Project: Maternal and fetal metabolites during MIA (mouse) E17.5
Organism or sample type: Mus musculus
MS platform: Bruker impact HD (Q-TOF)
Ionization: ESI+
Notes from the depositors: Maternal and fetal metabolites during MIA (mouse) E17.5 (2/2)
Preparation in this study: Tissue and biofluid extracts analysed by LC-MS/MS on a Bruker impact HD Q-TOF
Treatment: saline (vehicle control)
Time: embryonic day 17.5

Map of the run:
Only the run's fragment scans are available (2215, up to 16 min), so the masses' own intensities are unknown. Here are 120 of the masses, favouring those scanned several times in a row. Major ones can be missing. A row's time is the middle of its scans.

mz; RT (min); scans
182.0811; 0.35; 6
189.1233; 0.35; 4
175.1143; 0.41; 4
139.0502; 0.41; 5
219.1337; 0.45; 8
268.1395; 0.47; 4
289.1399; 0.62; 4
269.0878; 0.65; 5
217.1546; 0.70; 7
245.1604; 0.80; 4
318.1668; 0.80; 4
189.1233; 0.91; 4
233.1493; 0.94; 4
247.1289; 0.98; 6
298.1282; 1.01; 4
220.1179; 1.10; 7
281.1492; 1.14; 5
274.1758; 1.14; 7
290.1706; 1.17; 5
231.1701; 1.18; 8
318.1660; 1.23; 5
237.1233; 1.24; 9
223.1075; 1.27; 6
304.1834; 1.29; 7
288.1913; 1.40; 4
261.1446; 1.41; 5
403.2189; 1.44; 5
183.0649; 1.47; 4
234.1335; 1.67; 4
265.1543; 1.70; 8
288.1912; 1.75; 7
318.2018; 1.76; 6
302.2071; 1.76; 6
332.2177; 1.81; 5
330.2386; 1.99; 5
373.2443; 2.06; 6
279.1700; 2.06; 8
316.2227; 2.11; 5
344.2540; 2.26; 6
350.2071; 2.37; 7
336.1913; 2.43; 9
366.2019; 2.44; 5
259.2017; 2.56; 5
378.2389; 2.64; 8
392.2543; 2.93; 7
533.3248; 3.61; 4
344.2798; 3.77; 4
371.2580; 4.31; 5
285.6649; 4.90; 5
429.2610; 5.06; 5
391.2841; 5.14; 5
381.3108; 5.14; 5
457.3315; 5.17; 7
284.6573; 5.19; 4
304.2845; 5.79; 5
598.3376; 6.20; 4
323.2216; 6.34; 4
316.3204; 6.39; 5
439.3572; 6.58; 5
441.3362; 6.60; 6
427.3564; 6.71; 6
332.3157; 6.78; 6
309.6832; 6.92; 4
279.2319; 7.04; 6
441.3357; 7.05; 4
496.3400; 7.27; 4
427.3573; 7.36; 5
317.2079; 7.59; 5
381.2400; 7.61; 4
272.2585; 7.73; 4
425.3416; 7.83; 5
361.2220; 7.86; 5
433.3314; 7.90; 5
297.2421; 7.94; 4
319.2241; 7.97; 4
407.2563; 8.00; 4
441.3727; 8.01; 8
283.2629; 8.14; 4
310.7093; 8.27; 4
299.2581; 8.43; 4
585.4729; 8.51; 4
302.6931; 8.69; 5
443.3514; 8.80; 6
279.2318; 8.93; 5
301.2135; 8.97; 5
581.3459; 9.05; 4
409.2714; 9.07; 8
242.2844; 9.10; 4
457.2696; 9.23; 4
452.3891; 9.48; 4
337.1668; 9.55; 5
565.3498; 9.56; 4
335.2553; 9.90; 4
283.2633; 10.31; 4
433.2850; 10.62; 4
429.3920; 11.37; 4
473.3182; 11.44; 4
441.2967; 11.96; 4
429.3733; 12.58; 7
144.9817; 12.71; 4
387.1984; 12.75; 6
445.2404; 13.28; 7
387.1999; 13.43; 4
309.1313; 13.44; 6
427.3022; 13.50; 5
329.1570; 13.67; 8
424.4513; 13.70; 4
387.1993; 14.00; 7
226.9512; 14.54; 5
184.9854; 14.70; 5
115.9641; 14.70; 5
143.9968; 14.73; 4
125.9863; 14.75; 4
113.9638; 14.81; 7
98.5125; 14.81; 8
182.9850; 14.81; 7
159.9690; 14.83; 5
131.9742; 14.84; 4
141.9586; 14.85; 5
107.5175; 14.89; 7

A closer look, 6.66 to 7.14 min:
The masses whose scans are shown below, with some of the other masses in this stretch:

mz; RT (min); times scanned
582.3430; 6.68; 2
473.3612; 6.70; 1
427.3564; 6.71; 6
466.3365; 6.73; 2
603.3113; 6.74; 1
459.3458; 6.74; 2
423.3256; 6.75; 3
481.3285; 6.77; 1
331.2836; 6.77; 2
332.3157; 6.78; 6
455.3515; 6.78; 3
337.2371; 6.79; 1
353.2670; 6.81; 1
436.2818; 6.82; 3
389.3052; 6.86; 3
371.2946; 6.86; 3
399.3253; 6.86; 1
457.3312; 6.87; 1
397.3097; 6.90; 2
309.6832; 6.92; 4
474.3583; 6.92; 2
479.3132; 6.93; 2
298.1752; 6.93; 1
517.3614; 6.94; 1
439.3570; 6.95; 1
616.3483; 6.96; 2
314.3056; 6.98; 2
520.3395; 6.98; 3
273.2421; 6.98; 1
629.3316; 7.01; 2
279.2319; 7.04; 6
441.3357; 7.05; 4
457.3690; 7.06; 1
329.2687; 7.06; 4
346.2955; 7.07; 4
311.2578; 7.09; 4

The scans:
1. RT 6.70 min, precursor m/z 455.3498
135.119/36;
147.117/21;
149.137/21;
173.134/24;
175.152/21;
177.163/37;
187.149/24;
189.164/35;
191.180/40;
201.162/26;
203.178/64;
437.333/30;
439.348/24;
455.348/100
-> Low-mass fragments fit 147.117 C11H15+.

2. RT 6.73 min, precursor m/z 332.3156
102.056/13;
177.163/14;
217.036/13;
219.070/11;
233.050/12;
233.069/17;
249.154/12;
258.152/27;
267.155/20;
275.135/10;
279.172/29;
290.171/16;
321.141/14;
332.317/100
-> Ion formula probably C19H42NO3+. A better scan would help confirm this. Some main peaks are unassigned, so the spectrum may be mixed.

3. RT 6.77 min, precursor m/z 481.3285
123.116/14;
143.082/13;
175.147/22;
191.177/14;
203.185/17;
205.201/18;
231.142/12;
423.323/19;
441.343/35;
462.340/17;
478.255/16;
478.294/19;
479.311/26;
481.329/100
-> Composition C29H46NaO4+; not identified further. This ion alone may not settle the call.

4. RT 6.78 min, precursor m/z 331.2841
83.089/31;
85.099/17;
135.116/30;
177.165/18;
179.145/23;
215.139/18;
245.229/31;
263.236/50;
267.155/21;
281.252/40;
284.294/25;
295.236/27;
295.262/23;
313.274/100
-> Composition C19H39O4+; not identified further. Some main peaks are unassigned, so the spectrum may be mixed.

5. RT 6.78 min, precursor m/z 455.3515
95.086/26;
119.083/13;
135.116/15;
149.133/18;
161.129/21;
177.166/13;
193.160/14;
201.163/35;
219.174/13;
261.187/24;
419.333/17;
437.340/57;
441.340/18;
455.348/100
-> Neutral losses: H2O to 437.340. Low-mass fragments fit 135.116 C10H15+, 95.086 C7H11+.

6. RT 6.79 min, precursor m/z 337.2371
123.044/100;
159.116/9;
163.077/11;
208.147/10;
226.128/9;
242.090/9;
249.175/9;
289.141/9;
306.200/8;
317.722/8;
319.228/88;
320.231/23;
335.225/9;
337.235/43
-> Likely formula C20H32O4 ([M+H]+, ion C20H33O4+).

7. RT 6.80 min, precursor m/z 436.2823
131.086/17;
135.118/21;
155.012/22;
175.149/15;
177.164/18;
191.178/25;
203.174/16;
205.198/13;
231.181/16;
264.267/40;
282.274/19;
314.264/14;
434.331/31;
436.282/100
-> Low-mass fragments fit 131.086 C10H11+.

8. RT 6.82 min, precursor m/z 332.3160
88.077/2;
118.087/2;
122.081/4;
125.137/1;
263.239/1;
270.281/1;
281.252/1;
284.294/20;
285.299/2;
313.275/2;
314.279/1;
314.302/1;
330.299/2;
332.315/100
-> Ion formula probably C19H42NO3+. A better scan would help confirm this.
Peaks:
- m/z 88.077 C4H10NO+
- m/z 122.081 C4H12NO3+
- m/z 284.294 C18H38NO+
- m/z 332.315 C19H42NO3+ (precursor)

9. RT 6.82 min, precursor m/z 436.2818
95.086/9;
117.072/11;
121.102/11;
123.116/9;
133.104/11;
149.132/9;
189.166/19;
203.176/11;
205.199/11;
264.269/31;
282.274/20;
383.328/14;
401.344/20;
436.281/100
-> Low-mass fragments fit 149.132 C11H17+, 123.116 C9H15+, 121.102 C9H13+, 95.086 C7H11+.

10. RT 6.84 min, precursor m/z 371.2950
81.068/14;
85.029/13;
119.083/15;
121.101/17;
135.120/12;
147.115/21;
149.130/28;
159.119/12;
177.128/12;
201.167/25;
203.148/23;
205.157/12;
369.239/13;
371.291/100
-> Low-mass fragments fit 121.101 C9H13+, 85.029 C4H5O2+.

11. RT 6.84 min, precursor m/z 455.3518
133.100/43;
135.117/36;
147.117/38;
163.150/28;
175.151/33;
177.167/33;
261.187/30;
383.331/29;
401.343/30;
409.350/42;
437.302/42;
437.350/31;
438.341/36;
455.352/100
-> Composition C30H47O3+; not identified further.

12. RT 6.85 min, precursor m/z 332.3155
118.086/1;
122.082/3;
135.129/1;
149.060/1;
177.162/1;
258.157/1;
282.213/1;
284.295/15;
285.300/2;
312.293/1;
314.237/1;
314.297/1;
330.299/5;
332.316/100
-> Ion formula probably C19H42NO3+. A better scan would help confirm this.
Peaks:
- m/z 118.086 C5H12NO2+
- m/z 122.082 C4H12NO3+
- m/z 284.295 C18H38NO+
- m/z 332.316 C19H42NO3+ (precursor)

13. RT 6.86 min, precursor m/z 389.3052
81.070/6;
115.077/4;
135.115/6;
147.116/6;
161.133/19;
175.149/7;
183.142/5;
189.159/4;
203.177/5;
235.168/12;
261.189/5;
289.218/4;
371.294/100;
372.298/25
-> Likely formula C25H40O3 ([M+H]+, ion C25H41O3+). A better scan would help confirm this.
Peaks:
- m/z 81.070 C6H9+
- m/z 147.116 C11H15+
- m/z 161.133 C12H17+
- m/z 371.294 C25H39O2+

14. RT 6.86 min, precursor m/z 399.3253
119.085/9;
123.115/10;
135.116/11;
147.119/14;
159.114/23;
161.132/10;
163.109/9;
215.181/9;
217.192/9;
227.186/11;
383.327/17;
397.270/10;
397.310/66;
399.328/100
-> Low-mass fragments fit 161.132 C12H17+, 119.085 C9H11+.

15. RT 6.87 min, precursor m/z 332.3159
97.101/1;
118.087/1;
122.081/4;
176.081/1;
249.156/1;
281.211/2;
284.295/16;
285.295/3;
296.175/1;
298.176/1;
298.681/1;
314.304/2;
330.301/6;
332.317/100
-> Ion formula probably C19H42NO3+. A better scan would help confirm this.
Peaks:
- m/z 97.101 C7H13+
- m/z 122.081 C4H12NO3+
- m/z 284.295 C18H38NO+
- m/z 314.304 C19H40NO2+
- m/z 332.317 C19H42NO3+ (precursor)

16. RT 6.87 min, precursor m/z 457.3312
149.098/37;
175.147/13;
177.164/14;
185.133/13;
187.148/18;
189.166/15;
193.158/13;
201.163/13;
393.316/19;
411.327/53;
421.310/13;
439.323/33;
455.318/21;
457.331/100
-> Likely formula C29H44O4 ([M+H]+, ion C29H45O4+).

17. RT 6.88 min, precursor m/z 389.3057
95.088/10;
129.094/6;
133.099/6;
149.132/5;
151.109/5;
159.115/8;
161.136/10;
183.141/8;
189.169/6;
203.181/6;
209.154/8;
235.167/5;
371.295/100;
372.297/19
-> Ion formula probably C25H41O3+. A better scan would help confirm this.
Peaks:
- m/z 149.132 C11H17+
- m/z 209.154 C13H21O2+
- m/z 371.295 C25H39O2+

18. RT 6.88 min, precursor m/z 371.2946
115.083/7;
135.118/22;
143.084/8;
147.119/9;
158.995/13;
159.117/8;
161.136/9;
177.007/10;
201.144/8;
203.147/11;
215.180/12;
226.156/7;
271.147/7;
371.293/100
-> Ion formula probably C25H39O2+.

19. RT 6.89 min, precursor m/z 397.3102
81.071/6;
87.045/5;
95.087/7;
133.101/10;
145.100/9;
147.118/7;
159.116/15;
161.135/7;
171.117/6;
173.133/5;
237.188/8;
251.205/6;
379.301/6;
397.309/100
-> Composition C27H41O2+; not identified further.

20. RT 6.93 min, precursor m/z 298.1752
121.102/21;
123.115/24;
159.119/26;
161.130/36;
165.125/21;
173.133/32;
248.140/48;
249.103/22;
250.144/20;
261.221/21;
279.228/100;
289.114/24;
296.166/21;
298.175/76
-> No confident match or formula.

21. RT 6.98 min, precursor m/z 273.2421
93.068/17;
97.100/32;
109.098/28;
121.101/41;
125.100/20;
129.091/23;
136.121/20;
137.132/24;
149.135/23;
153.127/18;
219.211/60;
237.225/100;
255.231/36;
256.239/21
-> Composition C16H33O3+; not identified further.

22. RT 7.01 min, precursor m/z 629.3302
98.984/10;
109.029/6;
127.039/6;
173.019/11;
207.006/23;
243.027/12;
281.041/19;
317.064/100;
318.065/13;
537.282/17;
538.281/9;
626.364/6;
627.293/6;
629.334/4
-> Low-mass fragments fit 127.039 C6H7O3+, 109.029 C6H5O2+.

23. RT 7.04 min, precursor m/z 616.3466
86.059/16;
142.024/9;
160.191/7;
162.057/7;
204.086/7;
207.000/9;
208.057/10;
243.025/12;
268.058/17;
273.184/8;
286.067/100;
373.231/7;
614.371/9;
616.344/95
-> Ion formula probably C27H55NO12P+. A better scan would help confirm this.
Ranked candidates for C27H54NO12P [M+H]+:
- CCCCCCCCCCCCCCCC(=O)OCC(O)COP(=O)(O)OCCNCC1(O)OCC(O)C(O)C1O (0.19)
- CCCCCCCCCCCCCCCC(=O)OC(CO)COP(=O)(O)OCCNCC1(O)OCC(O)C(O)C1O (0.06)
- other (0.75)
Peaks:
- m/z 204.086 C8H14NO5+
- m/z 268.058 C8H15NO7P+
- m/z 273.184 C18H25O2+
- m/z 286.067 C8H17NO8P+
- m/z 616.344 C27H55NO12P+ (precursor)

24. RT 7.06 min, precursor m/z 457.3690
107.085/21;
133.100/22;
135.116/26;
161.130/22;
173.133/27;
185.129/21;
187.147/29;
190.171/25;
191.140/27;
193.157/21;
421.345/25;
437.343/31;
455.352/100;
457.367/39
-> Ion formula probably C30H49O3+.

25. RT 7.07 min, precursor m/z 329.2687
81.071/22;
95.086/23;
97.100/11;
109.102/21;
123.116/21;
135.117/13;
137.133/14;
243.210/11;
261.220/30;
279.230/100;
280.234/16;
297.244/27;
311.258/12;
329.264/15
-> Composition C19H37O4+; not identified further.
Peaks:
- m/z 81.071 C6H9+
- m/z 95.086 C7H11+
- m/z 97.100 C7H13+
- m/z 109.102 C8H13+
- m/z 123.116 C9H15+
- m/z 135.117 C10H15+
- m/z 137.133 C10H17+
- m/z 243.210 C18H27+
- m/z 261.220 C18H29O+
- m/z 311.258 C19H35O3+

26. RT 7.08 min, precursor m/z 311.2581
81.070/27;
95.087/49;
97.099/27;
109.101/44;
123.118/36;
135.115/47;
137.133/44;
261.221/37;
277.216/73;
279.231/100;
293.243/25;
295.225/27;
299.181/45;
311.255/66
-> Neutral losses: CH4O to 279.231. Low-mass fragments fit 109.101 C8H13+, 81.070 C6H9+.

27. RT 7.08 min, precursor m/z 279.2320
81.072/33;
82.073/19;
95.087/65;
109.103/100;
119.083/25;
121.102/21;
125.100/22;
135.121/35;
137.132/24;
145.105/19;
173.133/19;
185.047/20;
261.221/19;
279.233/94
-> Neutral losses: H2O to 261.221. Low-mass fragments fit 137.132 C10H17+, 121.102 C9H13+.

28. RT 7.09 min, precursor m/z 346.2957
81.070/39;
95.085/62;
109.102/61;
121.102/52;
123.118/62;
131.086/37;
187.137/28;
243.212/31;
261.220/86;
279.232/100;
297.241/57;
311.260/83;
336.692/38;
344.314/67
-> Low-mass fragments fit 131.086 C10H11+, 95.085 C7H11+, 81.070 C6H9+.

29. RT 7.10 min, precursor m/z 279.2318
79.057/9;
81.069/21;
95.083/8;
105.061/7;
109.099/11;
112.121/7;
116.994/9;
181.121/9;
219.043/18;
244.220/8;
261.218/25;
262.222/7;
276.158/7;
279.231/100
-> Composition C18H31O2+; not identified further.

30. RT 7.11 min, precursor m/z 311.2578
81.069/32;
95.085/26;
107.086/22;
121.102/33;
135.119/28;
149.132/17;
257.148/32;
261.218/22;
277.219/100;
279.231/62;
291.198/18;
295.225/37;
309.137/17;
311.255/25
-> Composition C19H35O3+; not identified further. Some main peaks are unassigned, so the spectrum may be mixed.

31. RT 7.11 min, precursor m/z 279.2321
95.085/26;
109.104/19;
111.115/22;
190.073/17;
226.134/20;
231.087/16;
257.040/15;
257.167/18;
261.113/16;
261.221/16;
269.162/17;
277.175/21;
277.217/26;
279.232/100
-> Composition C18H31O2+; not identified further. Some main peaks are unassigned, so the spectrum may be mixed.

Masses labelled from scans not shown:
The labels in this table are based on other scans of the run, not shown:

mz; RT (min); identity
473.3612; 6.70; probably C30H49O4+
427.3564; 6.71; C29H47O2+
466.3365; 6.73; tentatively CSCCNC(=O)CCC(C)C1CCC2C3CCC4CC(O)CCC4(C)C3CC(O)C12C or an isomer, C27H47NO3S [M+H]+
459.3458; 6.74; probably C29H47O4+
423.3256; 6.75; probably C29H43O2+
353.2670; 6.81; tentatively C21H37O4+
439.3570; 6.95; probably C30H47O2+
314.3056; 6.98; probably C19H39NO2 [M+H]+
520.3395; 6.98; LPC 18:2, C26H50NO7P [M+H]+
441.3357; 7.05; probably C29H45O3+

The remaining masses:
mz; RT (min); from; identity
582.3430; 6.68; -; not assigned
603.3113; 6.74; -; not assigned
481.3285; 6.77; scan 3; probably C29H46NaO4+
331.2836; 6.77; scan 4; probably C19H39O4+ (the spectrum may be mixed)
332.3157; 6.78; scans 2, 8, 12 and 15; tentatively C19H42NO3+ (the spectrum may be mixed)
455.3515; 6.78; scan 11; probably C30H47O3+
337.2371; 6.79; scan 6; probably C20H32O4 [M+H]+
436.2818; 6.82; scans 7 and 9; not assigned
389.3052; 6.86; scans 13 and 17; probably C25H40O3 [M+H]+
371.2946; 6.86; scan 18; tentatively C25H39O2+
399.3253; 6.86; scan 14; not assigned
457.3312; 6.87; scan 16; probably C29H44O4 [M+H]+
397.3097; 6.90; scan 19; probably C27H41O2+
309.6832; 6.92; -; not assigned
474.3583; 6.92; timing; probably [M+NH4]+ of the molecule that gives 457.3312 (C29H44O4)
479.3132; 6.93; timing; probably [M+Na]+ of the molecule that gives 457.3312 (C29H44O4)
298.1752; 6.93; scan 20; not assigned
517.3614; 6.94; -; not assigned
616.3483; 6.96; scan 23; tentatively C27H55NO12P+
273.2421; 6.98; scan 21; probably C16H33O3+
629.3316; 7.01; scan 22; not assigned
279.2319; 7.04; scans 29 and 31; probably C18H31O2+
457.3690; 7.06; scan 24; tentatively C30H49O3+
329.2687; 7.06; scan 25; C19H37O4+
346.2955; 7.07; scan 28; not assigned
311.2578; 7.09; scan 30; probably C19H35O3+ (the spectrum may be mixed)

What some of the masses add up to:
- At 6.87 min, 3 masses probably come from one molecule, C29H44O4: 457.3312 [M+H]+, 479.3132 [M+Na]+ and 474.3583 [M+NH4]+.